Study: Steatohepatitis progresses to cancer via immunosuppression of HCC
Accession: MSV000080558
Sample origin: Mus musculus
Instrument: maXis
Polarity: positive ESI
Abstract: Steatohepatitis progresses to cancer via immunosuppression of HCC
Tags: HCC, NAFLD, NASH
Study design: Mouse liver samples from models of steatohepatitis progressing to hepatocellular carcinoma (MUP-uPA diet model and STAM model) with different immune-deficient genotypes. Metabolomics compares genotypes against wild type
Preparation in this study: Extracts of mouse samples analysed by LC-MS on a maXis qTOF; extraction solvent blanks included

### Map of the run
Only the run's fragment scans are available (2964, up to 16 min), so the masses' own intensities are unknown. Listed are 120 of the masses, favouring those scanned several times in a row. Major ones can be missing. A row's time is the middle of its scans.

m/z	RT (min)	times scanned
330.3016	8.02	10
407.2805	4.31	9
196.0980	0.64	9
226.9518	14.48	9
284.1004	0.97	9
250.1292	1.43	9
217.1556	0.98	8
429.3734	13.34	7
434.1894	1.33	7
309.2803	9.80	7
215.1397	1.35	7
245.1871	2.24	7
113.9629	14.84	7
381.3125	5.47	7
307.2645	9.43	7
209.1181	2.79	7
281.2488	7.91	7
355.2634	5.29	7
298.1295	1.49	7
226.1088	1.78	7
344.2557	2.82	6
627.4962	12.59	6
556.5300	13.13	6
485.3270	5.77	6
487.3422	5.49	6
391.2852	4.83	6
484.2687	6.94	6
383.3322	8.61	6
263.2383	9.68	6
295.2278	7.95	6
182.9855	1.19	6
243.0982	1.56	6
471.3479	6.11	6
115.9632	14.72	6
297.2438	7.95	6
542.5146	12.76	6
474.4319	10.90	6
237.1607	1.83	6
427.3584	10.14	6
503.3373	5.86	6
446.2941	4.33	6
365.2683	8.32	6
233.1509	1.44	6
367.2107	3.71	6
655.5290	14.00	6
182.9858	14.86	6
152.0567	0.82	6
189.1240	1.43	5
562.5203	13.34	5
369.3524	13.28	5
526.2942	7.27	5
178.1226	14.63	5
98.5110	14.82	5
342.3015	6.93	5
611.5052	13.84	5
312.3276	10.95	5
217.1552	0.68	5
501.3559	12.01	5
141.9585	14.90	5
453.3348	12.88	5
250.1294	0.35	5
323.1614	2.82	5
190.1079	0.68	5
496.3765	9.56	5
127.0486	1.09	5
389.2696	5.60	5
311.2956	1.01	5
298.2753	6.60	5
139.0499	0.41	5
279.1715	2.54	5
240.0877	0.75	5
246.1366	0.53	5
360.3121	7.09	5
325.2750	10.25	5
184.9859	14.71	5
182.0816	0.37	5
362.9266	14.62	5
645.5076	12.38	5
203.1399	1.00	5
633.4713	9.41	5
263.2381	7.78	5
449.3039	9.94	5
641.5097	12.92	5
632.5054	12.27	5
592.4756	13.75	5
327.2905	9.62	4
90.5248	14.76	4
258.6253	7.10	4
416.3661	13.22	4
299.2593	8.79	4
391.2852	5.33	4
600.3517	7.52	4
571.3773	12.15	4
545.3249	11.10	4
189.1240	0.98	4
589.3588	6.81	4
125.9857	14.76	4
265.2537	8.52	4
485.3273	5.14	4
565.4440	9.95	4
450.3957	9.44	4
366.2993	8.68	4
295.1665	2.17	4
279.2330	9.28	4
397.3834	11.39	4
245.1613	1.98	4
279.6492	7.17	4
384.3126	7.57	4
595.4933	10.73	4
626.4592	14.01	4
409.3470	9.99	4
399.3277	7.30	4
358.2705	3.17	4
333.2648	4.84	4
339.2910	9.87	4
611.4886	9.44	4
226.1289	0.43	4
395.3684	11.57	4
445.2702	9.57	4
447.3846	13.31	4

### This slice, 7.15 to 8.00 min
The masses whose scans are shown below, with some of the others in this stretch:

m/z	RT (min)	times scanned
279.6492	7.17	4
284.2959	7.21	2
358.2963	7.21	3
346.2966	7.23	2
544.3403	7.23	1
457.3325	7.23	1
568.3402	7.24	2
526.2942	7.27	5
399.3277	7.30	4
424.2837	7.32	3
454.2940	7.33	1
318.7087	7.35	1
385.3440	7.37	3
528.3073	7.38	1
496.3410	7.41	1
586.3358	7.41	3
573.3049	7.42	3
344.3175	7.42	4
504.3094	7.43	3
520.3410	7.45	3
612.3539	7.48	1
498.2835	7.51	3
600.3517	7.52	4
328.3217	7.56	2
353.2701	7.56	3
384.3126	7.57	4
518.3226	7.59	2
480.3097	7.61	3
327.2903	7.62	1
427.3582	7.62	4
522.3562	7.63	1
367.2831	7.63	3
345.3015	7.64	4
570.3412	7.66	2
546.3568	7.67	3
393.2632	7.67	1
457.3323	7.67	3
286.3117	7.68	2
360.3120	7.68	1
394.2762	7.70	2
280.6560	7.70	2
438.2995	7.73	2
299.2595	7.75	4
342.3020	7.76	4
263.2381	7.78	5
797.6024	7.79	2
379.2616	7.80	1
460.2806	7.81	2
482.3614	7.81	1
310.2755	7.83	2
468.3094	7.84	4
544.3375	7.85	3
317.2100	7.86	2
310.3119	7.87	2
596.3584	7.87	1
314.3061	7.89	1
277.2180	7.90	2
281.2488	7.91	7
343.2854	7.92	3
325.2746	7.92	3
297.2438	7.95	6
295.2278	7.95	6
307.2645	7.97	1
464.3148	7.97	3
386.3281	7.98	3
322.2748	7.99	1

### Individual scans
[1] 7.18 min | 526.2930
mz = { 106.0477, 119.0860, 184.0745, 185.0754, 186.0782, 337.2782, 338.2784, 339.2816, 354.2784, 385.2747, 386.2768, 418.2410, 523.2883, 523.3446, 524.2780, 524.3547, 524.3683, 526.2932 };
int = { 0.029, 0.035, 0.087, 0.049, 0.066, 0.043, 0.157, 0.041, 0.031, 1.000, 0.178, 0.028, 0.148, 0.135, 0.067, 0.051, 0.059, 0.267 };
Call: Ion formula C27H45NO7P+; adduct and structure open. (p = 1.00). Class: Glycerophospholipids.
Assigned peaks:
  m/z 385.2747 C25H37O3+ (C2H8NO4P lost)
  m/z 526.2932 C27H45NO7P+ (precursor)

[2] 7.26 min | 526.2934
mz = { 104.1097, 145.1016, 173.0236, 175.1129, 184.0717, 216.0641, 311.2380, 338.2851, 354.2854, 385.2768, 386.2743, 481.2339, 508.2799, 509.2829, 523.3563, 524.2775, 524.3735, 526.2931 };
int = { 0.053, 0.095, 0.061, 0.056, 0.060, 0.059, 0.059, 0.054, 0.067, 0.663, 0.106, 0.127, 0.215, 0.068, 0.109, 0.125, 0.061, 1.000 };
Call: Tentative composition C27H45NO7P+.

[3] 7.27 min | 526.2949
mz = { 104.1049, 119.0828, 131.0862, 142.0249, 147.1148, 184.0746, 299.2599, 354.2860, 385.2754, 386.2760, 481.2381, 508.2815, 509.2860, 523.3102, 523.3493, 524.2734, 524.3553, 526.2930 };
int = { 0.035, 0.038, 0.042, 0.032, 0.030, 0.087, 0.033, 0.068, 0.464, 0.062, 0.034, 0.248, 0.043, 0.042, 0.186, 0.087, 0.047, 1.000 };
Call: Ion formula C27H45NO7P+; adduct and structure open. (p = 0.97). Class: Glycerophospholipids. This scan alone may not settle the call.
Assigned peaks:
  m/z 131.0862 C10H11+
  m/z 184.0746 C12H10NO+
  m/z 385.2754 C25H37O3+ (C2H8NO4P lost)
  m/z 508.2815 C27H43NO6P+ (H2O lost)
  m/z 526.2930 C27H45NO7P+ (precursor)

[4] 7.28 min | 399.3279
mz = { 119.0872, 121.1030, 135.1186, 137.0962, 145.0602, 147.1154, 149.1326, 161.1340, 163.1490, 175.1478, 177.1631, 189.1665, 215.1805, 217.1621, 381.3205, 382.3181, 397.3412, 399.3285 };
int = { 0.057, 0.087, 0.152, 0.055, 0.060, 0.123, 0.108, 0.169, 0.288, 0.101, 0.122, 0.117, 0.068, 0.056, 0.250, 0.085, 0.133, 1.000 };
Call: Low-mass fragments fit 149.1326 C11H17+, 145.0602 C5H9N2O3+, 137.0962 C9H13O+.

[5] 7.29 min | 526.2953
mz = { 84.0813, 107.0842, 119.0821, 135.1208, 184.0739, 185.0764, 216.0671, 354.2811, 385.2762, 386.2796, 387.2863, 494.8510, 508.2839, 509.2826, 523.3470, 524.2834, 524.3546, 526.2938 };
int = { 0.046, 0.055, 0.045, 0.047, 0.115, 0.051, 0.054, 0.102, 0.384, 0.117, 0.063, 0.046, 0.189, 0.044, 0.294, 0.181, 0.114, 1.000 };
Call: Ion formula C27H45NO7P+; adduct and structure open. This scan alone may not settle the call.

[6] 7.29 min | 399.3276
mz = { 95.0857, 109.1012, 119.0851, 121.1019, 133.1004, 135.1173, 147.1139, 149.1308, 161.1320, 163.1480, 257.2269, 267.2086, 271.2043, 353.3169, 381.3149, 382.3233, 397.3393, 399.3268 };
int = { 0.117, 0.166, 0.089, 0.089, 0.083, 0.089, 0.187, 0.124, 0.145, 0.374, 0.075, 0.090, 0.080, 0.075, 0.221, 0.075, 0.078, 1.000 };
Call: Ion formula C27H43O2+; adduct and structure open. (p = 0.98).
Assigned peaks:
  m/z 95.0857 C7H11+
  m/z 109.1012 C8H13+
  m/z 119.0851 C9H11+
  m/z 121.1019 C9H13+
  m/z 133.1004 C10H13+
  m/z 135.1173 C10H15+
  m/z 161.1320 C12H17+
  m/z 163.1480 C12H19+
  m/z 257.2269 C19H29+ (C8H14O2 lost)
  m/z 271.2043 C19H27O+ (C8H16O lost)
  m/z 381.3149 C27H41O+ (H2O lost)
  m/z 382.3233 C27H42O+•
  m/z 399.3268 C27H43O2+ (precursor)

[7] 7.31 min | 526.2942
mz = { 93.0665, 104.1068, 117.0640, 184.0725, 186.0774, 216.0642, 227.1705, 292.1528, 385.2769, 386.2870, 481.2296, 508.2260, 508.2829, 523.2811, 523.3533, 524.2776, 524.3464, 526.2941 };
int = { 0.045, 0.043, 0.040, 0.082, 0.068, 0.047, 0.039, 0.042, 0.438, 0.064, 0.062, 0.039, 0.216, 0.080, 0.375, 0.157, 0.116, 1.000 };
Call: Ion formula C27H45NO7P+; adduct and structure open. This scan alone may not settle the call.

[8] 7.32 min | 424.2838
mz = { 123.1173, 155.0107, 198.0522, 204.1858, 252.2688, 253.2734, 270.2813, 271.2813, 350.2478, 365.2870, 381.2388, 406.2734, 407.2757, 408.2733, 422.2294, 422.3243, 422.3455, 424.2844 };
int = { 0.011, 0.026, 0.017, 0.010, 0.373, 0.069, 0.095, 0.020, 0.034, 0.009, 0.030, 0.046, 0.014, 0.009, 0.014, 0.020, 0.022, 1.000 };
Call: Tentative composition C20H43NO6P+. This scan alone may not settle the call. (p = 0.76).
Assigned peaks:
  m/z 155.0107 C3H8O5P+
  m/z 198.0522 C5H13NO5P+
  m/z 252.2688 C17H34N+ (C3H9O6P lost)
  m/z 381.2388 C18H38O6P+ (C2H5N lost)
  m/z 406.2734 C20H41NO5P+ (H2O lost)
  m/z 424.2844 C20H43NO6P+ (precursor)

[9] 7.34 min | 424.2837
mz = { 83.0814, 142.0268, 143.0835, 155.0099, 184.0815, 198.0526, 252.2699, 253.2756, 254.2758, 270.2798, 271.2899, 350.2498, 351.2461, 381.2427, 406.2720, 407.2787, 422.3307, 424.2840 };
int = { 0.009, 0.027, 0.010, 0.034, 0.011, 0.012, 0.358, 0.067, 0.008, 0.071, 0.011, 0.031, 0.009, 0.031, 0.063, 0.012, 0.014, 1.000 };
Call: Tentative composition C20H43NO6P+. This scan alone may not settle the call.

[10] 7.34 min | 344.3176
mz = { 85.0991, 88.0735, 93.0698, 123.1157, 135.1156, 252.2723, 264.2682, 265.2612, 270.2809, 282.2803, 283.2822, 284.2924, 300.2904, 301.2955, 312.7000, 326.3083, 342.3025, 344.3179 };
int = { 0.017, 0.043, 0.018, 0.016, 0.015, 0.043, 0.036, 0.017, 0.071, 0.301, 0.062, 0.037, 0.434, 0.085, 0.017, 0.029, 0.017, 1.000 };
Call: Ion formula C20H42NO3+; adduct and structure open. This scan alone may not settle the call. (p = 0.97).
Assigned peaks:
  m/z 93.0698 C7H9+
  m/z 264.2682 C18H34N+
  m/z 282.2803 C18H36NO+ (C2H6O2 lost)
  m/z 300.2904 C18H38NO2+ (C2H4O lost)
  m/z 344.3179 C20H42NO3+ (precursor)

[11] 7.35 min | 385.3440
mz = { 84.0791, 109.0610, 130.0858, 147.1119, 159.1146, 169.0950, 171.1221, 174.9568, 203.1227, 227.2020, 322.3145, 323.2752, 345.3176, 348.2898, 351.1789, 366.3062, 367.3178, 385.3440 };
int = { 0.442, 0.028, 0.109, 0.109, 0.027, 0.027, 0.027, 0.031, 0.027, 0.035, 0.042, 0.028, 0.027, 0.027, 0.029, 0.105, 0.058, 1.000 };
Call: Ion formula C22H45N2O3+; adduct and structure open.

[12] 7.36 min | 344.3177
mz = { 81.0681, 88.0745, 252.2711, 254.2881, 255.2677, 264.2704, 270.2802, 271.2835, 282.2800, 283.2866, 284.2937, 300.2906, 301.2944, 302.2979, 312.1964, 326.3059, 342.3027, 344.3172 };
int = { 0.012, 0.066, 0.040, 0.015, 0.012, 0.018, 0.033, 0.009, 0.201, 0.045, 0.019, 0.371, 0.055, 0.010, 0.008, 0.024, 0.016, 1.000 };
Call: C20H42NO3+; most likely C20H41NO3 as [M+H]+. No structure assigned. (p = 0.73).
Assigned peaks:
  m/z 270.2802 C17H36NO+ (C3H6O2 lost)
  m/z 282.2800 C18H36NO+ (C2H6O2 lost)
  m/z 284.2937 C18H38NO+ (C2H4O2 lost)
  m/z 300.2906 C18H38NO2+ (C2H4O lost)
  m/z 326.3059 C20H40NO2+ (H2O lost)
  m/z 344.3172 C20H42NO3+ (precursor)
Candidates for C20H41NO3 [M+H]+, with the chance of each:
  4-(hydroxymethyl)-2-methyl-6-tetradecyl-1,3-oxazinan-5-ol, CCCCCCCCCCCCCCC1OC(C)NC(CO)C1O 0.10
  other 0.90

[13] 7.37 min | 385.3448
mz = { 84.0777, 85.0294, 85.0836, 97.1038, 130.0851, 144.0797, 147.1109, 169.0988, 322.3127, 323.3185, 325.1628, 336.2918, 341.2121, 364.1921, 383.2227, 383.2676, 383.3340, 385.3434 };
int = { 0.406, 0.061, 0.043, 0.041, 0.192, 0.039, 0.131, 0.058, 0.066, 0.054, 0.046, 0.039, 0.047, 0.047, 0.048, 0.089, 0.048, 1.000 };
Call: Tentative composition C22H45N2O3+.

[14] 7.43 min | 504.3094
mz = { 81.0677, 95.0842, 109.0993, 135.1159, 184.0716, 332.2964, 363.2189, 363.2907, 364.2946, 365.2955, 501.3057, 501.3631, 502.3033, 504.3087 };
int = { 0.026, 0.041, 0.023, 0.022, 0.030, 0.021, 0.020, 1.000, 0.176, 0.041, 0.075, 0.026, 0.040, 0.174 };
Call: Level 3: LPE 20:3 | C25H46NO7P | [M+H]+. Double-bond position and branching are not determined.
Assigned peaks:
  m/z 363.2907 C23H39O3+ (C2H8NO4P lost)
  m/z 504.3087 C25H47NO7P+ (precursor)

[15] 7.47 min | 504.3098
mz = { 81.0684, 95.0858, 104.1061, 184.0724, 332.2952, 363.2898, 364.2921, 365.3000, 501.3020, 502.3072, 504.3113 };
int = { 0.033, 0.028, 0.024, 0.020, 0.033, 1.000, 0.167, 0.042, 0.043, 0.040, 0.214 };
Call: Level 3: LPE 20:3 | C25H46NO7P | [M+H]+.
Assigned peaks:
  m/z 363.2898 C23H39O3+ (C2H8NO4P lost)
  m/z 504.3113 C25H47NO7P+ (precursor)

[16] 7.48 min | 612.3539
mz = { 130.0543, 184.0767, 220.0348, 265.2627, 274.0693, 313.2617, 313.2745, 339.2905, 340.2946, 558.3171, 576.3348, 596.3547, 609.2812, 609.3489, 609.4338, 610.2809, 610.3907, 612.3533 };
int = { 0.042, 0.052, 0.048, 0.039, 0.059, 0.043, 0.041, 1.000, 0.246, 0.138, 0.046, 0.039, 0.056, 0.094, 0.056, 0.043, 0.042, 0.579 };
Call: Tentative composition C28H55NO11P+. This scan alone may not settle the call. (p = 0.50).
Assigned peaks:
  m/z 274.0693 C7H17NO8P+
  m/z 313.2745 C19H37O3+
  m/z 339.2905 C21H39O3+
  m/z 558.3171 C28H49NO8P+ (3 H2O lost)
  m/z 612.3533 C28H55NO11P+ (precursor)

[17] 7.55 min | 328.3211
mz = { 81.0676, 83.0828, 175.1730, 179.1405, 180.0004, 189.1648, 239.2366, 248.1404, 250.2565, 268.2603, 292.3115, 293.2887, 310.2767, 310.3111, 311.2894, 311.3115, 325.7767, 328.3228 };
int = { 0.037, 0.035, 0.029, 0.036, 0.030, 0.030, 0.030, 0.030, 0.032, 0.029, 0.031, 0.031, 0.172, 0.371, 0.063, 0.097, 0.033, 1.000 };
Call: Ion formula C20H42NO2+; adduct and structure open. (p = 1.00).
Assigned peaks:
  m/z 239.2366 C16H31O+ (C4H11NO lost)
  m/z 310.3111 C20H40NO+ (H2O lost)
  m/z 328.3228 C20H42NO2+ (precursor)

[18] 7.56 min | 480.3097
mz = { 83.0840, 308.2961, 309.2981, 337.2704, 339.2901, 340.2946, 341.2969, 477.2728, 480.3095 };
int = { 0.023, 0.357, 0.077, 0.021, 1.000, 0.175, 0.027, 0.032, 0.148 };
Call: Level 3: LPE 18:1 | C23H46NO7P | [M+H]+.
Assigned peaks:
  m/z 308.2961 C20H38NO+ (C3H9O6P lost)
  m/z 339.2901 C21H39O3+ (C2H8NO4P lost)
  m/z 480.3095 C23H47NO7P+ (precursor)

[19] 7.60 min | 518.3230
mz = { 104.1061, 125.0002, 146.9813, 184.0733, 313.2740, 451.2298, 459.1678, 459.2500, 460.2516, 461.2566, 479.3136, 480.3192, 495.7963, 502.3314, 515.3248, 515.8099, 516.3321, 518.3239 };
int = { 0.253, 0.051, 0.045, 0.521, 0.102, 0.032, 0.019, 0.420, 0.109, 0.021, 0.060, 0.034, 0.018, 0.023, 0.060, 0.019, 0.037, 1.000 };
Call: Ion formula C24H50NNaO7P+; adduct and structure open. (p = 1.00). Class: Glycerophospholipids.
Assigned peaks:
  m/z 104.1061 C5H14NO+
  m/z 146.9813 C2H5NaO4P+
  m/z 313.2740 C19H37O3+
  m/z 459.2500 C21H41NaO7P+ (C3H9N lost)
  m/z 479.3136 C24H48O7P+ (H2NNa lost)
  m/z 518.3239 C24H50NNaO7P+ (precursor)

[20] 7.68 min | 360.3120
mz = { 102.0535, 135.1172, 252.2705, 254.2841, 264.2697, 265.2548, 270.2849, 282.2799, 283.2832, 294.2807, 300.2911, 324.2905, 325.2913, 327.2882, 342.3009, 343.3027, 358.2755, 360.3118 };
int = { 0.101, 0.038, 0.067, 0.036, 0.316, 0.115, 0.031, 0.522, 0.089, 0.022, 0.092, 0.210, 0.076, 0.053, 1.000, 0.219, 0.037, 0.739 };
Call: [M+H]+ of C20H41NO4. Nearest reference: Cer 20:0;O3; the fit is partial. (ceramide).
Assigned peaks:
  m/z 135.1172 C10H15+
  m/z 254.2841 C17H36N+ (C3H6O4 lost)
  m/z 264.2697 C18H34N+
  m/z 282.2799 C18H36NO+ (C2H6O3 lost)
  m/z 300.2911 C18H38NO2+ (C2H4O2 lost)
  m/z 324.2905 C20H38NO2+ (2 H2O lost)
  m/z 342.3009 C20H40NO3+ (H2O lost)
  m/z 360.3118 C20H42NO4+ (precursor)

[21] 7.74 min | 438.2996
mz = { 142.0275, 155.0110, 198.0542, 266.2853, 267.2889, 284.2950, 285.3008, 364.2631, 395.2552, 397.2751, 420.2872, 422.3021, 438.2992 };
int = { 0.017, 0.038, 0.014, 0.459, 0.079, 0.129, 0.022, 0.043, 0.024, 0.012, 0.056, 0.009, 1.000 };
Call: Tentative: LPE O-16:1 (C21H44NO6P, [M+H]+). Class: ether lysophosphatidylethanolamine.
Assigned peaks:
  m/z 155.0110 C3H8O5P+
  m/z 266.2853 C18H36N+ (C3H9O6P lost)
  m/z 284.2950 C18H38NO+ (C3H7O5P lost)
  m/z 420.2872 C21H43NO5P+ (H2O lost)
  m/z 438.2992 C21H45NO6P+ (precursor)

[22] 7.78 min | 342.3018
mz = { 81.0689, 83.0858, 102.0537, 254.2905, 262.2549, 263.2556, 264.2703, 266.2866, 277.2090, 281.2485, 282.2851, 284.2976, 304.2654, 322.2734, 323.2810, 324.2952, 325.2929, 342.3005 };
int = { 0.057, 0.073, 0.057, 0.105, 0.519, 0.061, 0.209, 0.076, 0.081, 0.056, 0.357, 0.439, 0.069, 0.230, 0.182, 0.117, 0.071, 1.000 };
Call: Appears at about the same time as scan 20, and together they fit one molecule, C20H41NO4, as [M+H]+ there and [M+H-H2O]+ here. So this ion is probably C20H40NO3+.

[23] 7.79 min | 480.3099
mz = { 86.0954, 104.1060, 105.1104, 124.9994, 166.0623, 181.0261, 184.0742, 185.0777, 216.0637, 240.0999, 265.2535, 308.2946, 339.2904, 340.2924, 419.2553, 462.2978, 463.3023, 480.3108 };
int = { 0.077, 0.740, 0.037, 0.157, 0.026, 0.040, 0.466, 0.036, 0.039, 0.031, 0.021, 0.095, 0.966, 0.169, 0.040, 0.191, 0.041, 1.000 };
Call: Ion formula C23H47NO7P+; adduct and structure open. (p = 1.00). Class: Glycerophospholipids.
Assigned peaks:
  m/z 104.1060 C5H14NO+
  m/z 124.9994 C2H6O4P+
  m/z 181.0261 C5H10O5P+
  m/z 184.0742 C5H15NO4P+
  m/z 216.0637 C5H15NO6P+
  m/z 308.2946 C20H38NO+ (C3H9O6P lost)
  m/z 339.2904 C21H39O3+ (C2H8NO4P lost)
  m/z 419.2553 C21H40O6P+ (C2H7NO lost)
  m/z 462.2978 C23H45NO6P+ (H2O lost)
  m/z 480.3108 C23H47NO7P+ (precursor)

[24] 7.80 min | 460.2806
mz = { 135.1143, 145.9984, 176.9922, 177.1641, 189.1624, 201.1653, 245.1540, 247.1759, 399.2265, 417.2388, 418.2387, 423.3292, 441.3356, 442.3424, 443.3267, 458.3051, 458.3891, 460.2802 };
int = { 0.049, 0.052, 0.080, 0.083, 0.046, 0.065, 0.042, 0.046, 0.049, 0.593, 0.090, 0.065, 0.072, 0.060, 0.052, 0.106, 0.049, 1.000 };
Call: Elutes with scan 21, and together they fit one molecule, C21H44NO6P, as [M+H]+ there and [M+Na]+ here. Likely the lipid LPE O-16:1 (C21H44NO6P, [M+Na]+). (p = 0.75).
Assigned peaks:
  m/z 145.9984 C2H6NNaO3P+
  m/z 176.9922 C3H7NaO5P+
  m/z 177.1641 C13H21+
  m/z 245.1540 C16H21O2+
  m/z 399.2265 C19H37NaO5P+ (C2H7NO lost)
  m/z 417.2388 C19H39NaO6P+ (C2H5N lost)
  m/z 460.2802 C21H44NNaO6P+ (precursor)

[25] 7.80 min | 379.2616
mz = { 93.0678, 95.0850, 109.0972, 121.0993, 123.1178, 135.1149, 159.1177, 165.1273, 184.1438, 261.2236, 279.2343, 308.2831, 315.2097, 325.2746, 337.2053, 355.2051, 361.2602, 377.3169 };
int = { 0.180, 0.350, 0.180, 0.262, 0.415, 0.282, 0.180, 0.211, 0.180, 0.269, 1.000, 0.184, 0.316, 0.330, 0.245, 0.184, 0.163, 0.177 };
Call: Low-mass fragments fit 165.1273 C11H17O+, 95.0850 C7H11+.

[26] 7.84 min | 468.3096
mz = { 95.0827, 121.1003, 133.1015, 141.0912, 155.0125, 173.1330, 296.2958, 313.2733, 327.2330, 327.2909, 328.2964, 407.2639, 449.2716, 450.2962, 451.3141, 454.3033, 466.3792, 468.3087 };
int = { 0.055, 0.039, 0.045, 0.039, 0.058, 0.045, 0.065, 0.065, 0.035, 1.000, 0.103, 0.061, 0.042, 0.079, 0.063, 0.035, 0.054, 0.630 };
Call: [M+H]+ of LPE 17:0, C22H46NO7P (rule-based lipid annotation).
Assigned peaks:
  m/z 133.1015 C10H13+
  m/z 173.1330 C13H17+
  m/z 296.2958 C19H38NO+ (C3H9O6P lost)
  m/z 313.2733 C19H37O3+ (C3H10NO4P lost)
  m/z 327.2909 C20H39O3+ (C2H8NO4P lost)
  m/z 450.2962 C22H45NO6P+ (H2O lost)
  m/z 468.3087 C22H47NO7P+ (precursor)

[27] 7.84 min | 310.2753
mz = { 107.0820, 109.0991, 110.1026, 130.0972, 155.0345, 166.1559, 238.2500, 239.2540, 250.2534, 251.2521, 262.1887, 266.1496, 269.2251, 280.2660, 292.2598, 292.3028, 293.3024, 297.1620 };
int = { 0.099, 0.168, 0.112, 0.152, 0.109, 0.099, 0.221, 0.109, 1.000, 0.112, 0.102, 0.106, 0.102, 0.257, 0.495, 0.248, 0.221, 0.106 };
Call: Ion formula C19H36NO2+; adduct and structure open.

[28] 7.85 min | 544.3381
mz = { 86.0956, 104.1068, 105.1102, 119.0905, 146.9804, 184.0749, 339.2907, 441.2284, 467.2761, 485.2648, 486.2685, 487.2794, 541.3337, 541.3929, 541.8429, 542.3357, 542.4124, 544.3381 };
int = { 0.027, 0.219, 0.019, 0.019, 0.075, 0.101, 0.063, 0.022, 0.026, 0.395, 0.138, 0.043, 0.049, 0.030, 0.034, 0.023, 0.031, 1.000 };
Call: C26H52NNaO7P+; most likely C26H52NO7P as [M+Na]+. No structure assigned. (p = 0.94). Class: Glycerophospholipids.
Assigned peaks:
  m/z 86.0956 C5H12N+
  m/z 104.1068 C5H14NO+
  m/z 184.0749 C12H10NO+
  m/z 339.2907 C21H39O3+
  m/z 485.2648 C23H43NaO7P+ (C3H9N lost)
  m/z 487.2794 C23H45NaO7P+ (C3H7N lost)
  m/z 544.3381 C26H52NNaO7P+ (precursor)

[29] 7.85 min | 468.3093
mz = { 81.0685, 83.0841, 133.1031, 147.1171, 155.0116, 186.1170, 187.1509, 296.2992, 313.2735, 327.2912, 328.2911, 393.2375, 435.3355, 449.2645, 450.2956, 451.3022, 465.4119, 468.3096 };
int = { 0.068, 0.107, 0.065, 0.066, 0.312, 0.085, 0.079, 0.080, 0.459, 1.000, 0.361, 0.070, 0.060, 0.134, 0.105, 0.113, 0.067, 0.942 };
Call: Lipid: LPE 17:0 (C22H46NO7P, [M+H]+).
Assigned peaks:
  m/z 147.1171 C11H15+
  m/z 313.2735 C19H37O3+ (C3H10NO4P lost)
  m/z 450.2956 C22H45NO6P+ (H2O lost)
  m/z 468.3096 C22H47NO7P+ (precursor)

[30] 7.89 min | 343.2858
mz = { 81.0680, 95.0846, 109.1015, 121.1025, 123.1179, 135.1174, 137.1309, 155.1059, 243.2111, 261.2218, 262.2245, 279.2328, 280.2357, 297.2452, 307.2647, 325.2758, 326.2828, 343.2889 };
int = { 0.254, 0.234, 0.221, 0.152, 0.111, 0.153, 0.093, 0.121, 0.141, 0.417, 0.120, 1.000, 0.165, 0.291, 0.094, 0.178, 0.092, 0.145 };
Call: Ion formula C20H39O4+; adduct and structure open. Another ion of the same compound would help confirm this. (p = 0.91).
Assigned peaks:
  m/z 95.0846 C7H11+
  m/z 109.1015 C8H13+
  m/z 135.1174 C10H15+
  m/z 155.1059 C9H15O2+ (C11H24O2 lost)
  m/z 243.2111 C18H27+
  m/z 261.2218 C18H29O+
  m/z 279.2328 C18H31O2+

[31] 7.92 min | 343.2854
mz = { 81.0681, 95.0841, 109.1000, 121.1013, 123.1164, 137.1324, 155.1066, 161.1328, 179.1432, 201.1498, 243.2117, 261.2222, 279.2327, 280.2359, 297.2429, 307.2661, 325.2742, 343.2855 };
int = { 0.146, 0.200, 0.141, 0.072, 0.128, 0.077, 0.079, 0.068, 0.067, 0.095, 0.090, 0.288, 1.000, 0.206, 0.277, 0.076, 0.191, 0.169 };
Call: C20H39O4+; most likely C20H38O4 as [M+H]+. No structure assigned. (p = 0.83). Class: Fatty Acyls.
Assigned peaks:
  m/z 121.1013 C9H13+
  m/z 123.1164 C9H15+
  m/z 137.1324 C10H17+
  m/z 155.1066 C9H15O2+ (C11H24O2 lost)
  m/z 161.1328 C12H17+
  m/z 179.1432 C12H19O+
  m/z 243.2117 C18H27+
  m/z 261.2222 C18H29O+
  m/z 279.2327 C18H31O2+
  m/z 297.2429 C18H33O3+ (C2H6O lost)
  m/z 325.2742 C20H37O3+ (H2O lost)
  m/z 343.2855 C20H39O4+ (precursor)

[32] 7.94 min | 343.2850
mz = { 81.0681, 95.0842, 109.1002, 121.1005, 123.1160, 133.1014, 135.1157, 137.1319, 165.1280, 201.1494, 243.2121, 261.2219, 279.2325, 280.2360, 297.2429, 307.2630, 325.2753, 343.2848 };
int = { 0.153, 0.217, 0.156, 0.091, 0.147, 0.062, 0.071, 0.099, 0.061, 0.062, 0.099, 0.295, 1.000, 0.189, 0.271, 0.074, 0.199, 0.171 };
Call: C20H39O4+; most likely C20H38O4 as [M+H]+. No structure assigned. (p = 0.83). Class: Fatty Acyls.
Assigned peaks:
  m/z 109.1002 C8H13+
  m/z 121.1005 C9H13+
  m/z 123.1160 C9H15+
  m/z 133.1014 C10H13+
  m/z 137.1319 C10H17+
  m/z 165.1280 C11H17O+
  m/z 201.1494 C11H21O3+ (C9H18O lost)
  m/z 261.2219 C18H29O+
  m/z 279.2325 C18H31O2+
  m/z 297.2429 C18H33O3+ (C2H6O lost)
  m/z 307.2630 C20H35O2+ (2 H2O lost)
  m/z 325.2753 C20H37O3+ (H2O lost)
  m/z 343.2848 C20H39O4+ (precursor)

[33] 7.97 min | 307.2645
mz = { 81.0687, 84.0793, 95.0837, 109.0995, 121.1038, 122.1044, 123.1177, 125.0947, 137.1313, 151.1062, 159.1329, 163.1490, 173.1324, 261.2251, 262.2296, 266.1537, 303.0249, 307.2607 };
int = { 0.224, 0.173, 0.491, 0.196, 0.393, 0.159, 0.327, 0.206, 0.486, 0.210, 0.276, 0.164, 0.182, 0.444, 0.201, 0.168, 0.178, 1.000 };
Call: No confident match or formula.

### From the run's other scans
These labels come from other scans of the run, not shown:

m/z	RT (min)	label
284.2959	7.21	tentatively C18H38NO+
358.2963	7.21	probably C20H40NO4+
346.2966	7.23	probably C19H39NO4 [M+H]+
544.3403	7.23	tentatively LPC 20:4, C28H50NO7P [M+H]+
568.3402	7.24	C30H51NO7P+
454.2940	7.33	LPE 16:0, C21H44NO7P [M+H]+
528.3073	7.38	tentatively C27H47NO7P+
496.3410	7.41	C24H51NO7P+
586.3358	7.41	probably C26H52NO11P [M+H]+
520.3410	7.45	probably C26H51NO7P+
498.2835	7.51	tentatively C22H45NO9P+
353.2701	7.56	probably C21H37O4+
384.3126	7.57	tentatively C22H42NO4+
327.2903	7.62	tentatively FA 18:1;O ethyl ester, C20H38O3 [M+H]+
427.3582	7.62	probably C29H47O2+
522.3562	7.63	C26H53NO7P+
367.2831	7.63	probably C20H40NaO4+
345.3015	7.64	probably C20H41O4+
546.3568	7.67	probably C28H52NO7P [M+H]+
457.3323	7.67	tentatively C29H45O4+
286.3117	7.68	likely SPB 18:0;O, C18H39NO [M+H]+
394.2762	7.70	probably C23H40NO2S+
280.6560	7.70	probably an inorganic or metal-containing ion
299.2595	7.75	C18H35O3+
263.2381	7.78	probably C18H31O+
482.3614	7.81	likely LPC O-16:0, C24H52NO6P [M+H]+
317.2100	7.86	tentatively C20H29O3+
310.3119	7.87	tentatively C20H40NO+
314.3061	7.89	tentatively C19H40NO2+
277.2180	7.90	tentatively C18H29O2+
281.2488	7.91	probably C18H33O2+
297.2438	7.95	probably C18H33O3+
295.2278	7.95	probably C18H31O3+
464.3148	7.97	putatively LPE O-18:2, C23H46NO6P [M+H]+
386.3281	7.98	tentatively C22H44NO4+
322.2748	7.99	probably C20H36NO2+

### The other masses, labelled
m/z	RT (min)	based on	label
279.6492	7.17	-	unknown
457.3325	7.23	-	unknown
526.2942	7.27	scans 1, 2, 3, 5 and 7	C27H45NO7P+
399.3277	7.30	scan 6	C27H43O2+
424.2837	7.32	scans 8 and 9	tentatively C20H43NO6P+
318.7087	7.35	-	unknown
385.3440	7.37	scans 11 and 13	probably C22H45N2O3+
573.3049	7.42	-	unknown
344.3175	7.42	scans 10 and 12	probably C20H41NO3 [M+H]+
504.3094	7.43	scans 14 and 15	LPE 20:3, C25H46NO7P [M+H]+
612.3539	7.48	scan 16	tentatively C28H55NO11P+
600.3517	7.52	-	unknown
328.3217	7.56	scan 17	C20H42NO2+
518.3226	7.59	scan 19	C24H50NNaO7P+
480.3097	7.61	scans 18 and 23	LPE 18:1, C23H46NO7P [M+H]+
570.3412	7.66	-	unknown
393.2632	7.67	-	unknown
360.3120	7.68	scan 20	tentatively Cer 20:0;O3 or an isomer, C20H41NO4 [M+H]+
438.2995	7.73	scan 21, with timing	probably [M+H]+ of the molecule that gives 460.2806 (likely LPE O-16:1)
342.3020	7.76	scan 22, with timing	probably [M+H-H2O]+ of the molecule that gives 360.3120 (tentatively Cer 20:0;O3 or an isomer)
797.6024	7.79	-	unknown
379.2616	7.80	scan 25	unknown
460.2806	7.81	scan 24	likely LPE O-16:1, C21H44NO6P [M+Na]+
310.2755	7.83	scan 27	probably C19H36NO2+
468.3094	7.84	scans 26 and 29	LPE 17:0, C22H46NO7P [M+H]+
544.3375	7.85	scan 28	probably C26H52NO7P [M+Na]+
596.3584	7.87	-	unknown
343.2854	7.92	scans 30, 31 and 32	probably C20H38O4 [M+H]+
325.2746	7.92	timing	probably [M+H-H2O]+ of the molecule that gives 343.2854 (C20H38O4)
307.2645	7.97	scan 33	unknown

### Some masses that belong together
- At 7.68 min, 2 masses probably come from one molecule, tentatively Cer 20:0;O3 or an isomer (C20H41NO4): 360.3120 [M+H]+ and 342.3020 [M+H-H2O]+.
- At 7.81 min, 2 masses probably come from one molecule, likely LPE O-16:1 (C21H44NO6P): 460.2806 [M+Na]+ and 438.2995 [M+H]+.
- At 7.92 min, 2 masses probably come from one molecule, C20H38O4: 343.2854 [M+H]+ and 325.2746 [M+H-H2O]+.